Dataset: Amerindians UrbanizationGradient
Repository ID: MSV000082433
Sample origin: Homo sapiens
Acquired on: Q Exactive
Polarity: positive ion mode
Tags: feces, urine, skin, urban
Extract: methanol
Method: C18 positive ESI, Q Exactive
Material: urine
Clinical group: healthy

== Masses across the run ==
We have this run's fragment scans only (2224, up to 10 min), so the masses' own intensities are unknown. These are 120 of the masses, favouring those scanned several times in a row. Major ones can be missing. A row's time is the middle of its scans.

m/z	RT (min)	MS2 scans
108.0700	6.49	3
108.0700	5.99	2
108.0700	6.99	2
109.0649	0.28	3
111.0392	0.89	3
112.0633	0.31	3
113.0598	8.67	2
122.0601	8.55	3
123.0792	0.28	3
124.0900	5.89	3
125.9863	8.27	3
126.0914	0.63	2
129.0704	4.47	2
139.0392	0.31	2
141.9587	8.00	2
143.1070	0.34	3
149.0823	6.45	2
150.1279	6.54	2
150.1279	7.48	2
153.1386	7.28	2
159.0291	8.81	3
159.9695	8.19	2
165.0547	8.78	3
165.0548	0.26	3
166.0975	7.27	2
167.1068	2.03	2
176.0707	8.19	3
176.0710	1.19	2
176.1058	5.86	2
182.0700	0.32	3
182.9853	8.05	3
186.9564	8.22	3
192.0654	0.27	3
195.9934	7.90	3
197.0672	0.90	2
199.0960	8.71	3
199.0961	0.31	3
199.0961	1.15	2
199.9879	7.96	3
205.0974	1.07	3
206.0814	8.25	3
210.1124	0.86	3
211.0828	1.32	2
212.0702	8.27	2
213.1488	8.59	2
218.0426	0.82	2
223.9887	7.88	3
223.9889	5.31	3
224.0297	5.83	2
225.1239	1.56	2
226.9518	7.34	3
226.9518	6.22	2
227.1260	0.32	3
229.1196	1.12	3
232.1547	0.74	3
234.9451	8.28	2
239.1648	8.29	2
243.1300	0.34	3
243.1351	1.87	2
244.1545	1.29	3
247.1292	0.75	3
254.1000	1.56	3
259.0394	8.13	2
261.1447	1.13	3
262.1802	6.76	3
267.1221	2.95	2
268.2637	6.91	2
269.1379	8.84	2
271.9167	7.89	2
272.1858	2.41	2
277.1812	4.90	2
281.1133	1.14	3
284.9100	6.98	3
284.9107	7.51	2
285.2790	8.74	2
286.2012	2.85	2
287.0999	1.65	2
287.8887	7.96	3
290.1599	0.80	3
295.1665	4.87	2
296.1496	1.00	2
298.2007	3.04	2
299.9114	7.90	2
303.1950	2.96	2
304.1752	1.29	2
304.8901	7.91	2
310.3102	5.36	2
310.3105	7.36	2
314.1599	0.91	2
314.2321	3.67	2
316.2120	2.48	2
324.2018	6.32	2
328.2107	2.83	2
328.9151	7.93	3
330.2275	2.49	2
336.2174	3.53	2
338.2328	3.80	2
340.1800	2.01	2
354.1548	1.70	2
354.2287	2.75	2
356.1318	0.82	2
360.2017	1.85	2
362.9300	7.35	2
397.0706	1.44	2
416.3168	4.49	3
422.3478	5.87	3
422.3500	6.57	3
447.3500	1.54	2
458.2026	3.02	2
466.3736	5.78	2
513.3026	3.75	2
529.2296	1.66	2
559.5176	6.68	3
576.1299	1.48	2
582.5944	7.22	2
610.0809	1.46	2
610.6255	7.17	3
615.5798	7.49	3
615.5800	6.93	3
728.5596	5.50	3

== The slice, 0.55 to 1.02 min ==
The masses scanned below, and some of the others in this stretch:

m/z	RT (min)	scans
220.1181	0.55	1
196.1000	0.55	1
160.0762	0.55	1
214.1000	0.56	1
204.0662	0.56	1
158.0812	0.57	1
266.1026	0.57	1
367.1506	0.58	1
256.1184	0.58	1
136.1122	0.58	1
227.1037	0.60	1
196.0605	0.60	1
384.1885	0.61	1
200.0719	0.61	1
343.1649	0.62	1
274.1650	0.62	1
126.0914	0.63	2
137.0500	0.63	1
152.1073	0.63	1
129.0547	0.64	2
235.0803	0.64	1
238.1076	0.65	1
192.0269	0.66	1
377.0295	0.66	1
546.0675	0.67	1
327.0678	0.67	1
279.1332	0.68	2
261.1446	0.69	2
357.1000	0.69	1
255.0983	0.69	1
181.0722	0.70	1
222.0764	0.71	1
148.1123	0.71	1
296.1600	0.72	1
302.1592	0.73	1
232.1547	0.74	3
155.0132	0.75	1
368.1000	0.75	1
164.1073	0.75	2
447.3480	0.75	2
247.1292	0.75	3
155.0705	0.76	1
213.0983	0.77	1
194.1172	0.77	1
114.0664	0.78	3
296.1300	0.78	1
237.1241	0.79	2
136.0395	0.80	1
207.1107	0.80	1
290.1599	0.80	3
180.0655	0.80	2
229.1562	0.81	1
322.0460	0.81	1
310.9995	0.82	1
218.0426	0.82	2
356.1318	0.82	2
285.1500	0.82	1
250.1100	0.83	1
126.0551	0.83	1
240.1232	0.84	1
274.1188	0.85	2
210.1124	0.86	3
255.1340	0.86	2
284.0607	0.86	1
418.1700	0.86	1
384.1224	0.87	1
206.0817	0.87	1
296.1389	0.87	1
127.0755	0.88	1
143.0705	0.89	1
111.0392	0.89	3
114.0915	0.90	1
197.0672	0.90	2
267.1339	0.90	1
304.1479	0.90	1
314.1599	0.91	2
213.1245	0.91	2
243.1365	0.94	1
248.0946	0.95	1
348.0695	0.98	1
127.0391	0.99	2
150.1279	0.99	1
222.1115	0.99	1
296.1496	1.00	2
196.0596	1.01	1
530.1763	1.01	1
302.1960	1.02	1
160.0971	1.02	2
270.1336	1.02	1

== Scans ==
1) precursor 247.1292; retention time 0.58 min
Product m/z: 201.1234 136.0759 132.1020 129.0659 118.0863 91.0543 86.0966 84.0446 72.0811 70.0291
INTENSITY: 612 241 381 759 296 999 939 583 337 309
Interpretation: C10H19N2O5+; most likely C10H18N2O5 as [M+H]+. No structure assigned.
Peaks: 70.0291 C3H4NO+; 72.0811 C4H10N+; 84.0446 C4H6NO+; 86.0966 C5H12N+; 91.0543 C7H7+; 118.0863 C5H12NO2+; 129.0659 C5H9N2O2+; 132.1020 C6H14NO2+; 136.0759 C8H10NO+; 201.1234 C9H17N2O3+
Ranked candidates for C10H18N2O5 [M+H]+: Asp-Ile, CCC(C)C(NC(=O)C(N)CC(=O)O)C(=O)O 0.07; beta-Asp-Ile, CCC(C)C(NC(=O)CC(N)C(=O)O)C(=O)O 0.03; beta-Aspartylleucine, CC(C)CC(NC(=O)CC(N)C(=O)O)C(=O)O 0.03; not listed 0.87

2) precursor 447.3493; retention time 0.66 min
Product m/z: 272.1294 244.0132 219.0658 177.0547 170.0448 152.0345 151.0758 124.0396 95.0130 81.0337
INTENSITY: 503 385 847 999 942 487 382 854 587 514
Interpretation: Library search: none. No formula scored well. Low-mass fragments fit 124.0396 C6H6NO2+, 95.0130 C5H3O2+, 81.0337 C5H5O+.

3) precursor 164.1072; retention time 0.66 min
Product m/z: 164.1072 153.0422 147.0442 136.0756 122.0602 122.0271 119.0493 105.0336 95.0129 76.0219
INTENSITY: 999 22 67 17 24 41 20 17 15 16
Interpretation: Tentative composition C10H14NO+. May be an in-source fragment.

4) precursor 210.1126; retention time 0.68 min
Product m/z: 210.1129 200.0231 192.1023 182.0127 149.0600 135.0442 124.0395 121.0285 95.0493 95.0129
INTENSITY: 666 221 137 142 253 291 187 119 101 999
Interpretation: C11H16NO3+; most likely C11H15NO3 as [M+H]+. No structure assigned.
Peaks: 95.0129 C5H3O2+; 95.0493 C6H7O+; 121.0285 C7H5O2+; 124.0395 C6H6NO2+; 135.0442 C8H7O2+; 149.0600 C9H9O2+; 192.1023 C11H14NO2+; 210.1129 C11H16NO3+ (precursor)

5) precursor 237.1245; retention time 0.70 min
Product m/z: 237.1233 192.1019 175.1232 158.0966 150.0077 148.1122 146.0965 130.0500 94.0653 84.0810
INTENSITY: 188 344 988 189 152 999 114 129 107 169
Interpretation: Ion formula C12H17N2O3+; adduct and structure open.
Peaks: 84.0810 C5H10N+; 94.0653 C6H8N+; 130.0500 C5H8NO3+; 146.0965 C10H12N+; 148.1122 C10H14N+; 158.0966 C11H12N+; 175.1232 C11H15N2+; 192.1019 C11H14NO2+; 237.1233 C12H17N2O3+ (precursor)

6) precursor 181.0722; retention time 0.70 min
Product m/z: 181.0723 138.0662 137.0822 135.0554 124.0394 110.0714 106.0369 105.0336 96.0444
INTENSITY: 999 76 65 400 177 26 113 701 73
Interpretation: Ion formula C7H9N4O2+; adduct and structure open.

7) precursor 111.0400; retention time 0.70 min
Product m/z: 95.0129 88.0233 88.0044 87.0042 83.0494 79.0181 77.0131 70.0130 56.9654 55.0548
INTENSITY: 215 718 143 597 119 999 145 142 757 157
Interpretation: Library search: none. No formula scored well.

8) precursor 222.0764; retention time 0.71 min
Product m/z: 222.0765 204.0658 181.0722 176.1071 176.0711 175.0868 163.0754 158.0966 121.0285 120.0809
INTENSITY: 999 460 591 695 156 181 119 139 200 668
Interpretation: C11H12NO4+; most likely C11H11NO4 as [M+H]+. No structure assigned.
Peaks: 120.0809 C8H10N+; 121.0285 C7H5O2+; 163.0754 C10H11O2+; 176.0711 C10H10NO2+; 204.0658 C11H10NO3+; 222.0765 C11H12NO4+ (precursor)

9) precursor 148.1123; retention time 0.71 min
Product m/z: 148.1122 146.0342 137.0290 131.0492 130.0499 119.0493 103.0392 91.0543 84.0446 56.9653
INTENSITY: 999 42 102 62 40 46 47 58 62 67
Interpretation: Tentative composition C10H14N+.

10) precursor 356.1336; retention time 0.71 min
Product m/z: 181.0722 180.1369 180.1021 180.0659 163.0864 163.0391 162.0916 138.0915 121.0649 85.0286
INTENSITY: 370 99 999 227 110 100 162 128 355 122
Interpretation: C16H22NO8+; most likely C16H21NO8 as [M+H]+. No structure assigned.
Peaks: 85.0286 C4H5O2+; 121.0649 C8H9O+; 138.0915 C8H12NO+; 162.0916 C10H12NO+; 163.0391 C9H7O3+; 180.0659 C9H10NO3+; 180.1021 C10H14NO2+
Ranked candidates for C16H21NO8 [M+H]+: CC(=O)NCCc1ccc(OC2OC(C(=O)O)C(O)C(O)C2O)cc1 (in silico) 0.08; CCc1ccc(OC2OC(C(=O)O)C(O)C(O)C2O)c(NC(C)=O)c1 0.07; not listed 0.85

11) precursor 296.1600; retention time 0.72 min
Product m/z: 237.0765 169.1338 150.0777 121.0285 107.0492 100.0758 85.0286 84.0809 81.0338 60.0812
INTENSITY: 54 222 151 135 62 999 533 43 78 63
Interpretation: C14H22N3O4+; most likely C14H21N3O4 as [M+H]+. No structure assigned.
Peaks: 60.0812 C3H10N+; 81.0338 C5H5O+; 84.0809 C5H10N+; 85.0286 C4H5O2+; 100.0758 C5H10NO+; 107.0492 C7H7O+; 121.0285 C7H5O2+; 169.1338 C9H17N2O+

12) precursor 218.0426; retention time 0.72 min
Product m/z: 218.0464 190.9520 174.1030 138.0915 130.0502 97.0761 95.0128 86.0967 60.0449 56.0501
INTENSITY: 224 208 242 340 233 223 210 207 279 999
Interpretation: Tentative composition C9H9NNaO4+. This ion alone may not settle the call.

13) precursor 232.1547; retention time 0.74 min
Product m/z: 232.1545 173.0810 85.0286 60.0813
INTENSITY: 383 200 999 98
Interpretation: acylcarnitine; CAR 4:0; C11H21NO4; [M+H]+. The spectrum gives chain length, not branching or attachment site.
Peaks: 60.0813 C3H10N+; 85.0286 C4H5O2+; 173.0810 C8H13O4+; 232.1545 C11H22NO4+ (precursor)

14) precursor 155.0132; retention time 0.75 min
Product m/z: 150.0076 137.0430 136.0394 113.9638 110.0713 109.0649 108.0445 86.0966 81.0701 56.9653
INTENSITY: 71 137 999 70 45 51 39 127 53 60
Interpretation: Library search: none. No formula scored well.

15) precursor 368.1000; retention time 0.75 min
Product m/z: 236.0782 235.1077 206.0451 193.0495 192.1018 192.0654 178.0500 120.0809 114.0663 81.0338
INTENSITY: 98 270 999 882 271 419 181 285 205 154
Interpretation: Tentative composition C16H18NO9+. This scan alone may not settle the call.
Peaks: 81.0338 C5H5O+; 120.0809 C8H10N+; 178.0500 C9H8NO3+; 192.0654 C10H10NO3+; 192.1018 C11H14NO2+; 193.0495 C10H9O4+; 206.0451 C10H8NO4+

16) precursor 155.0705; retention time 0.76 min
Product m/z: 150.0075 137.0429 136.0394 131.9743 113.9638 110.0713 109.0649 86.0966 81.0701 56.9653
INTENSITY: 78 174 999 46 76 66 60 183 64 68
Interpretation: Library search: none. No formula scored well. Low-mass fragments fit 110.0713 C5H8N3+, 81.0701 C6H9+.

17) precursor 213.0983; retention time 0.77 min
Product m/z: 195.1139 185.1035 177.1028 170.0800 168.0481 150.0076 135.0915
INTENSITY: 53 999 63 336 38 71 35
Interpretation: [M+H]+ of C8H12N4O3; best candidate, uncertain: CN(C=O)c1c(N)n(C)c(=O)n(C)c1=O.
Peaks: 170.0800 C6H10N4O2+•; 185.1035 C7H13N4O2+
Ranked candidates for C8H12N4O3 [M+H]+: CN(C=O)c1c(N)n(C)c(=O)n(C)c1=O 0.67; not listed 0.33

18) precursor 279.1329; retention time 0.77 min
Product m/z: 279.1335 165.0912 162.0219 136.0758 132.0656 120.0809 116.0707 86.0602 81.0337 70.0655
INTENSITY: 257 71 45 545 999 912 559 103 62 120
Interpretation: Elutes with scan 11, and together they fit one molecule, C14H21N3O4, as [M+H]+ there and [M+H-NH3]+ here. Without that clue: [M+H]+ of C14H18N2O4; a weak lead is tyrosyl-proline, NC(Cc1ccc(O)cc1)C(=O)N1CCCC1C(=O)O or something close to it.
Peaks: 70.0655 C4H8N+; 81.0337 C5H5O+; 86.0602 C4H8NO+; 116.0707 C5H10NO2+; 120.0809 C8H10N+; 132.0656 C5H10NO3+; 136.0758 C8H10NO+; 165.0912 C10H13O2+; 279.1335 C14H19N2O4+ (precursor)
Ranked candidates for C14H18N2O4 [M+H]+: tyrosyl-proline, NC(Cc1ccc(O)cc1)C(=O)N1CCCC1C(=O)O 0.32; NC(Cc1ccccc1)C(=O)N1CC(O)CC1C(=O)O 0.12; not listed 0.56

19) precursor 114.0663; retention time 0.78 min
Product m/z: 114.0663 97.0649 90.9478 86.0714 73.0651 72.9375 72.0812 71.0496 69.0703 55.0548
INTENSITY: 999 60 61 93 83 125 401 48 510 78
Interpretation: Tentative composition C4H8N3O+. This scan alone may not settle the call.

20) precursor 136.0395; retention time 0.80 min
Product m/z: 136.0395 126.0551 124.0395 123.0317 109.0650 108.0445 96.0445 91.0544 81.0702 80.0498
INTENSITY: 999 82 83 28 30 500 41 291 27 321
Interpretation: [M+H-H2O]+ of C7H7NO3; best candidate, uncertain: 5-Aminosalicylic acid, Nc1ccc(O)c(C(=O)O)c1.
Peaks: 80.0498 C5H6N+; 108.0445 C6H6NO+; 136.0395 C7H6NO2+ (precursor)
Ranked candidates for C7H7NO3 [M+H-H2O]+: 5-Aminosalicylic acid, Nc1ccc(O)c(C(=O)O)c1 0.63; 3-Hydroxyanthranilic acid, Nc1c(O)cccc1C(=O)O 0.06; 3-aminosalicylic acid, Nc1cccc(C(=O)O)c1O 0.04; not listed 0.27

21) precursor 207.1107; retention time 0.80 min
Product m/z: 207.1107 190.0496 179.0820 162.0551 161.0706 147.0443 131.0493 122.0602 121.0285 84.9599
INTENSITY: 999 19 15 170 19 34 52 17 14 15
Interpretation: Ion formula C9H16N2NaO2+; adduct and structure open. This ion alone may not settle the call.

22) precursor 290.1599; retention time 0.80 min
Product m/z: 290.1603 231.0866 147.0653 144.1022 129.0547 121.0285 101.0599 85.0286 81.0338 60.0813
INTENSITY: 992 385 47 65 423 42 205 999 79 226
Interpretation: CAR 6:1;O2, C13H23NO6, [M+H]+; acylcarnitine by its class-specific fragments. Only the carbons, unsaturation and extra oxygens of the chain are known.
Peaks: 60.0813 C3H10N+; 81.0338 C5H5O+; 85.0286 C4H5O2+; 101.0599 C5H9O2+; 121.0285 C7H5O2+; 129.0547 C6H9O3+; 144.1022 C7H14NO2+; 147.0653 C6H11O4+; 231.0866 C10H15O6+; 290.1603 C13H24NO6+ (precursor)

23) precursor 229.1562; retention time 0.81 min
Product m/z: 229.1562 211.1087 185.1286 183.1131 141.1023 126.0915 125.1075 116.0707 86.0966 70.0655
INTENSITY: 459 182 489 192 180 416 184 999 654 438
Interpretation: C11H21N2O3+; most likely C11H20N2O3 as [M+H]+. No structure assigned.
Peaks: 70.0655 C4H8N+; 86.0966 C5H12N+; 116.0707 C5H10NO2+; 125.1075 C7H13N2+; 126.0915 C7H12NO+; 141.1023 C7H13N2O+; 183.1131 C9H15N2O2+; 185.1286 C9H17N2O2+; 229.1562 C11H21N2O3+ (precursor)

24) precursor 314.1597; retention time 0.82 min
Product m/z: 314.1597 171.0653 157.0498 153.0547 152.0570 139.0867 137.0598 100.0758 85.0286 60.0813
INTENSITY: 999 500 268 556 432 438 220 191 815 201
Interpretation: C15H24NO6+; most likely C15H23NO6 as [M+H]+. No structure assigned. Class: Fatty Acyls.
Peaks: 60.0813 C3H10N+; 85.0286 C4H5O2+; 100.0758 C5H10NO+; 137.0598 C8H9O2+; 153.0547 C8H9O3+; 157.0498 C7H9O4+; 171.0653 C8H11O4+; 314.1597 C15H24NO6+ (precursor)

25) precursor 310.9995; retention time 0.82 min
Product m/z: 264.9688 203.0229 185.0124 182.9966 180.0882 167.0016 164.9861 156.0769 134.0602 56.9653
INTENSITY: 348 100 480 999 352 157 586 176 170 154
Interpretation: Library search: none. No formula scored well.

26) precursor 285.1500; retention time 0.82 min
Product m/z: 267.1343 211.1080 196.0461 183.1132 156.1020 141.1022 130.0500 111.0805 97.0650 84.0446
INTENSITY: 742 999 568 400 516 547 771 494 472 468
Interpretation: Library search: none. No formula scored well. Low-mass fragments fit 84.0446 C4H6NO+.

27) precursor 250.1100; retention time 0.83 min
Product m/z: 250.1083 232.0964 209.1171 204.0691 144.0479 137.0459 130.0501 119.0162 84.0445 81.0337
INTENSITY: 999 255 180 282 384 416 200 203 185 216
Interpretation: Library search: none. No formula scored well. Neutral losses: C2H6O to 204.0691. Low-mass fragments fit 130.0501 C5H8NO3+, 84.0445 C4H6NO+.

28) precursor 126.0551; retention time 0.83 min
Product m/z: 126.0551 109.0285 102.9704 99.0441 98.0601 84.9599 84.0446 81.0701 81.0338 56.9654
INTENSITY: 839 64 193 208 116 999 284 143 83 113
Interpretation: Tentative composition C6H8NO2+.

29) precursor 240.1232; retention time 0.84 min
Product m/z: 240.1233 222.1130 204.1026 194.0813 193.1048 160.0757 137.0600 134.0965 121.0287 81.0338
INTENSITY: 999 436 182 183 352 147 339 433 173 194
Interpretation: Ion formula C12H18NO4+; adduct and structure open.
Peaks: 81.0338 C5H5O+; 121.0287 C7H5O2+; 134.0965 C9H12N+; 137.0600 C8H9O2+; 160.0757 C10H10NO+; 194.0813 C10H12NO3+; 204.1026 C12H14NO2+; 222.1130 C12H16NO3+; 240.1233 C12H18NO4+ (precursor)

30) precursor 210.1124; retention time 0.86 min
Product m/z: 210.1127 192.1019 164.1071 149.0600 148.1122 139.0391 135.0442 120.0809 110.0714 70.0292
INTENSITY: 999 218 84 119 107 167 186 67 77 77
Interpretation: Ion formula C11H16NO3+; adduct and structure open.
Peaks: 70.0292 C3H4NO+; 120.0809 C8H10N+; 135.0442 C8H7O2+; 139.0391 C7H7O3+; 148.1122 C10H14N+; 149.0600 C9H9O2+; 164.1071 C10H14NO+; 192.1019 C11H14NO2+; 210.1127 C11H16NO3+ (precursor)

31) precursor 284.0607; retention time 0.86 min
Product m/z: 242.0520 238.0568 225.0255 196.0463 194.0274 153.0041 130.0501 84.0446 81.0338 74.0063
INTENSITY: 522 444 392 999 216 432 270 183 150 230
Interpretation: C9H18NO5S2+; most likely C9H17NO5S2 as [M+H]+. No structure assigned.
Peaks: 74.0063 C2H4NS+; 81.0338 C5H5O+; 84.0446 C4H6NO+; 130.0501 C5H8NO3+; 153.0041 C4H9O2S2+; 194.0274 C9H8NO2S+; 196.0463 C6H14NO2S2+; 225.0255 C7H13O4S2+; 238.0568 C8H16NO3S2+; 242.0520 C7H16NO4S2+
Ranked candidates for C9H17NO5S2 [M+H]+: CC(=O)NC(CSCCCS(C)(=O)=O)C(=O)O (in silico) 0.13; 2-acetamido-3-(2-ethylsulfonylethylsulfanyl)propanoic acid, CCS(=O)(=O)CCSCC(NC(C)=O)C(=O)O 0.06; not listed 0.81

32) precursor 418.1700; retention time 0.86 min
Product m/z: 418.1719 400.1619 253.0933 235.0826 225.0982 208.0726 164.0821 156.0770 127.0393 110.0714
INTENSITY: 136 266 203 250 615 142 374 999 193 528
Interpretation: [M+H]+ of C19H23N5O6; a weak lead is NC(CC(=O)O)C(=O)NC(Cc1cnc[nH]1)C(=O)NC(Cc1ccccc1)C(=O)O or something close to it.
Peaks: 110.0714 C5H8N3+; 127.0393 C6H7O3+; 156.0770 C6H10N3O2+; 164.0821 C8H10N3O+; 208.0726 C9H10N3O3+; 225.0982 C9H13N4O3+; 235.0826 C10H11N4O3+; 253.0933 C10H13N4O4+; 400.1619 C19H22N5O5+; 418.1719 C19H24N5O6+ (precursor)
Ranked candidates for C19H23N5O6 [M+H]+: NC(CC(=O)O)C(=O)NC(Cc1cnc[nH]1)C(=O)NC(Cc1ccccc1)C(=O)O 0.26; not listed 0.74

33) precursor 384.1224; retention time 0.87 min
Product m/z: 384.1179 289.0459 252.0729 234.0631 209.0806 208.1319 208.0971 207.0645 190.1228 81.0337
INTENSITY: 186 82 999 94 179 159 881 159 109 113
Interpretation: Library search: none. No formula scored well. Low-mass fragments fit 81.0337 C5H5O+.

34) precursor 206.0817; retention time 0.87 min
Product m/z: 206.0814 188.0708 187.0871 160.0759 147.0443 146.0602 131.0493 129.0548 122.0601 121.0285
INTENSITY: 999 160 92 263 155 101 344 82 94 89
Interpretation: C11H12NO3+; most likely C11H11NO3 as [M+H]+. No structure assigned.
Peaks: 121.0285 C7H5O2+; 122.0601 C7H8NO+; 129.0548 C6H9O3+; 131.0493 C9H7O+; 146.0602 C9H8NO+; 147.0443 C9H7O2+; 160.0759 C10H10NO+; 188.0708 C11H10NO2+; 206.0814 C11H12NO3+ (precursor)

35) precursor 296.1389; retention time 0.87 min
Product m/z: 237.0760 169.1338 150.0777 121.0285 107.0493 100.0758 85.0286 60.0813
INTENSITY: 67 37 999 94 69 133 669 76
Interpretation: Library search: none. No formula scored well. Low-mass fragments fit 85.0286 C4H5O2+, 60.0813 C3H10N+.

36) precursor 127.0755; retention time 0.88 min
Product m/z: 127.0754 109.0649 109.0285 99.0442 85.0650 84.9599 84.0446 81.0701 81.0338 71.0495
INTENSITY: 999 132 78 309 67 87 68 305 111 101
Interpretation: Ion formula C7H11O2+; adduct and structure open.
Peaks: 71.0495 C4H7O+; 81.0338 C5H5O+; 81.0701 C6H9+; 85.0650 C5H9O+; 99.0442 C5H7O2+; 109.0649 C7H9O+; 127.0754 C7H11O2+ (precursor)

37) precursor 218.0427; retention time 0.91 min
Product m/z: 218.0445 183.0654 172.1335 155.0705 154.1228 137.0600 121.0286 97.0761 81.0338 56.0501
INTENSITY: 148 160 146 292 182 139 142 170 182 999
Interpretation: C9H9NNaO4+; most likely C9H9NO4 as [M+Na]+. No structure assigned. This ion alone may not settle the call.
Peaks: 56.0501 C3H6N+; 81.0338 C5H5O+; 121.0286 C7H5O2+; 137.0600 C8H9O2+; 218.0445 C9H9NNaO4+ (precursor)

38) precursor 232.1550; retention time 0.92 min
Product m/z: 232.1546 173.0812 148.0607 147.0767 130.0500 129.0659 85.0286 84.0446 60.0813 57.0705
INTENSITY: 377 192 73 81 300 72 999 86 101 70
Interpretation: [M+H]+ of CAR 4:0, C11H21NO4 (rule-based lipid annotation). Branching and the place of the chain on the backbone are not determined.
Peaks: 57.0705 C4H9+; 60.0813 C3H10N+; 84.0446 C4H6NO+; 85.0286 C4H5O2+; 130.0500 C5H8NO3+; 148.0607 C5H10NO4+; 173.0812 C8H13O4+; 232.1546 C11H22NO4+ (precursor)

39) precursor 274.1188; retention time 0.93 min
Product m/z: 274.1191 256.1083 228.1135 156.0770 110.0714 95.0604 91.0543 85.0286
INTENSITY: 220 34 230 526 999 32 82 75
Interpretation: [M+H]+ of C14H15N3O3; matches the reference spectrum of O=C(Cc1ccccc1)NC(Cc1cnc[nH]1)C(=O)O.
Peaks: 91.0543 C7H7+ benzyl/tropylium; 95.0604 C5H7N2+; 110.0714 C5H8N3+ histidine immonium; 156.0770 C6H10N3O2+; 228.1135 C13H14N3O+; 256.1083 C14H14N3O2+; 274.1191 C14H16N3O3+ (precursor)

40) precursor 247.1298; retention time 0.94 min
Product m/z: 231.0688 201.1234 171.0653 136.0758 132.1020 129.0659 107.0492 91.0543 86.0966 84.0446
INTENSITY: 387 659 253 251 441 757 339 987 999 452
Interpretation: C10H19N2O5+; most likely C10H18N2O5 as [M+H]+. No structure assigned.
Peaks: 84.0446 C4H6NO+; 86.0966 C5H12N+; 91.0543 C7H7+; 107.0492 C7H7O+; 129.0659 C5H9N2O2+; 132.1020 C6H14NO2+; 136.0758 C8H10NO+; 171.0653 C8H11O4+; 201.1234 C9H17N2O3+
Ranked candidates for C10H18N2O5 [M+H]+: Asp-Ile, CCC(C)C(NC(=O)C(N)CC(=O)O)C(=O)O 0.07; beta-Asp-Ile, CCC(C)C(NC(=O)CC(N)C(=O)O)C(=O)O 0.03; beta-Aspartylleucine, CC(C)CC(NC(=O)CC(N)C(=O)O)C(=O)O 0.03; not listed 0.87

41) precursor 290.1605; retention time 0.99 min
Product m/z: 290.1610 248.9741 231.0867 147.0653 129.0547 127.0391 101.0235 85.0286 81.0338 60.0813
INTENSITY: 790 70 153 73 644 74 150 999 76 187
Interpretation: Level 3: CAR 6:1;O2 | C13H23NO6 | [M+H]+. The places of the oxygens and of any double bond are not determined.
Peaks: 60.0813 C3H10N+; 81.0338 C5H5O+; 85.0286 C4H5O2+; 101.0235 C4H5O3+; 127.0391 C6H7O3+; 129.0547 C6H9O3+; 147.0653 C6H11O4+; 231.0867 C10H15O6+; 290.1610 C13H24NO6+ (precursor)

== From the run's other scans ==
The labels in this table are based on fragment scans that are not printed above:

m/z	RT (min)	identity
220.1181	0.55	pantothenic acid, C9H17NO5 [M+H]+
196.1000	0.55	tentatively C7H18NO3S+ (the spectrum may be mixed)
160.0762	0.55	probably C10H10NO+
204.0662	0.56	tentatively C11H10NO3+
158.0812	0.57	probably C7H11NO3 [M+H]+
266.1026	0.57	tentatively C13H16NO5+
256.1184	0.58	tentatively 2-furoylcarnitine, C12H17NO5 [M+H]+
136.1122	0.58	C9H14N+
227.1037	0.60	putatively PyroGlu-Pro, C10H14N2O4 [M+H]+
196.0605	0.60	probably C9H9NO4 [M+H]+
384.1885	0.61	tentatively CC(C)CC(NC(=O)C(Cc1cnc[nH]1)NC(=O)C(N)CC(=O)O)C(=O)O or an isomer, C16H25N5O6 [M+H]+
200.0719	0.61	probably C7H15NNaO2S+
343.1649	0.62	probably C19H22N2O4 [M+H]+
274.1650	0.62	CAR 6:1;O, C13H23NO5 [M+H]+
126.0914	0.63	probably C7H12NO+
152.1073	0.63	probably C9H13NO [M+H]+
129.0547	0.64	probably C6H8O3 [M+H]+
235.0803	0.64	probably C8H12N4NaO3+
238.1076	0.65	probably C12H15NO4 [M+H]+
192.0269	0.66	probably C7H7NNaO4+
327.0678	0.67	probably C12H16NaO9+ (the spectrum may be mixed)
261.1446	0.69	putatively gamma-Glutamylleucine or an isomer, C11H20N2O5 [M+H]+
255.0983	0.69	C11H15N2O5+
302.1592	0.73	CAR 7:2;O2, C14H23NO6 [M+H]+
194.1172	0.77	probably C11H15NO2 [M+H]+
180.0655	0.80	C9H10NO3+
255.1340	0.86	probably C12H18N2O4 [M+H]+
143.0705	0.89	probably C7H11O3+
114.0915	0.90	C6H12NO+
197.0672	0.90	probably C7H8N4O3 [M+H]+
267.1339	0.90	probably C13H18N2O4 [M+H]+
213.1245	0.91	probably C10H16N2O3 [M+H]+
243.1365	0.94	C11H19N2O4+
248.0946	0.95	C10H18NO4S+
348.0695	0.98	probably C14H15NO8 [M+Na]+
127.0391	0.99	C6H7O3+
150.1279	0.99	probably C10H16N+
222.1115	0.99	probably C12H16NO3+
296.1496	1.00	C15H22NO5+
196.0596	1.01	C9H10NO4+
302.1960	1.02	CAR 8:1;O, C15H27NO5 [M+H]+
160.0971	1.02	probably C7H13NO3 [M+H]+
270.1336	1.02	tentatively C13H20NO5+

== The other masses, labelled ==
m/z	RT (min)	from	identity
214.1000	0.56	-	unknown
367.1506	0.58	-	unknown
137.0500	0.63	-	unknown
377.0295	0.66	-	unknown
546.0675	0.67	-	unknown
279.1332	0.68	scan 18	tentatively tyrosyl-proline or an isomer, C14H18N2O4 [M+H]+
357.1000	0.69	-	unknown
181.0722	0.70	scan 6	probably C7H9N4O2+
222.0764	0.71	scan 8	probably C11H11NO4 [M+H]+
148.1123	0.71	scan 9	tentatively C10H14N+
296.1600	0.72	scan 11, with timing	probably [M+NH4]+ of the molecule that gives 279.1332 (tentatively tyrosyl-proline or an isomer)
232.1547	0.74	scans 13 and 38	CAR 4:0, C11H21NO4 [M+H]+
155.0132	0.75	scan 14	unknown
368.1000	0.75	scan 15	tentatively C16H18NO9+
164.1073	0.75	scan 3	tentatively C10H14NO+
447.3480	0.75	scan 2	unknown
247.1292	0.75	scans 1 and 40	probably C10H18N2O5 [M+H]+
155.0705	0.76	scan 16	unknown
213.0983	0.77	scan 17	tentatively CN(C=O)c1c(N)n(C)c(=O)n(C)c1=O, C8H12N4O3 [M+H]+
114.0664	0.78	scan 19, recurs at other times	tentatively C4H8N3O+ (perhaps background, or a peak's tail)
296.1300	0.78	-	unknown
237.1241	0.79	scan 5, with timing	probably [M+H-H2O]+ of the molecule that gives 255.1340 (C12H18N2O4)
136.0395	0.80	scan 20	tentatively 5-Aminosalicylic acid, C7H7NO3 [M+H-H2O]+
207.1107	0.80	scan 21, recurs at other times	probably C9H16N2NaO2+ (perhaps background, or a peak's tail)
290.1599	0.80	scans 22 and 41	CAR 6:1;O2, C13H23NO6 [M+H]+
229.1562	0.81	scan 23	probably C11H20N2O3 [M+H]+
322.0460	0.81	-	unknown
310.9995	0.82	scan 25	unknown
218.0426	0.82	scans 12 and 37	probably C9H9NO4 [M+Na]+
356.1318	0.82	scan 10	probably C16H21NO8 [M+H]+
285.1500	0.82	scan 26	unknown
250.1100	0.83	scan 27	unknown
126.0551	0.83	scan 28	tentatively C6H8NO2+
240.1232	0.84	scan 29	C12H18NO4+
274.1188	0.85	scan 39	putatively O=C(Cc1ccccc1)NC(Cc1cnc[nH]1)C(=O)O, C14H15N3O3 [M+H]+
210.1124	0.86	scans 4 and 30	probably C11H15NO3 [M+H]+
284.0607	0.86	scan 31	probably C9H17NO5S2 [M+H]+
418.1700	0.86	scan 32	tentatively NC(CC(=O)O)C(=O)NC(Cc1cnc[nH]1)C(=O)NC(Cc1ccccc1)C(=O)O or an isomer, C19H23N5O6 [M+H]+
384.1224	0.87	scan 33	unknown
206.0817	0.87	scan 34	probably C11H11NO3 [M+H]+
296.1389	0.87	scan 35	unknown
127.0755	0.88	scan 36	C7H11O2+
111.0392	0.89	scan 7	unknown
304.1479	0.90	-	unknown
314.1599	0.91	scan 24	probably C15H23NO6 [M+H]+
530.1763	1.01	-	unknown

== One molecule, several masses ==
- At 0.68 min, 2 masses probably come from one molecule, tentatively tyrosyl-proline or an isomer (C14H18N2O4): 279.1332 [M+H]+ and 296.1600 [M+NH4]+.
- At 0.86 min, 2 masses probably come from one molecule, C12H18N2O4: 255.1340 [M+H]+ and 237.1241 [M+H-H2O]+.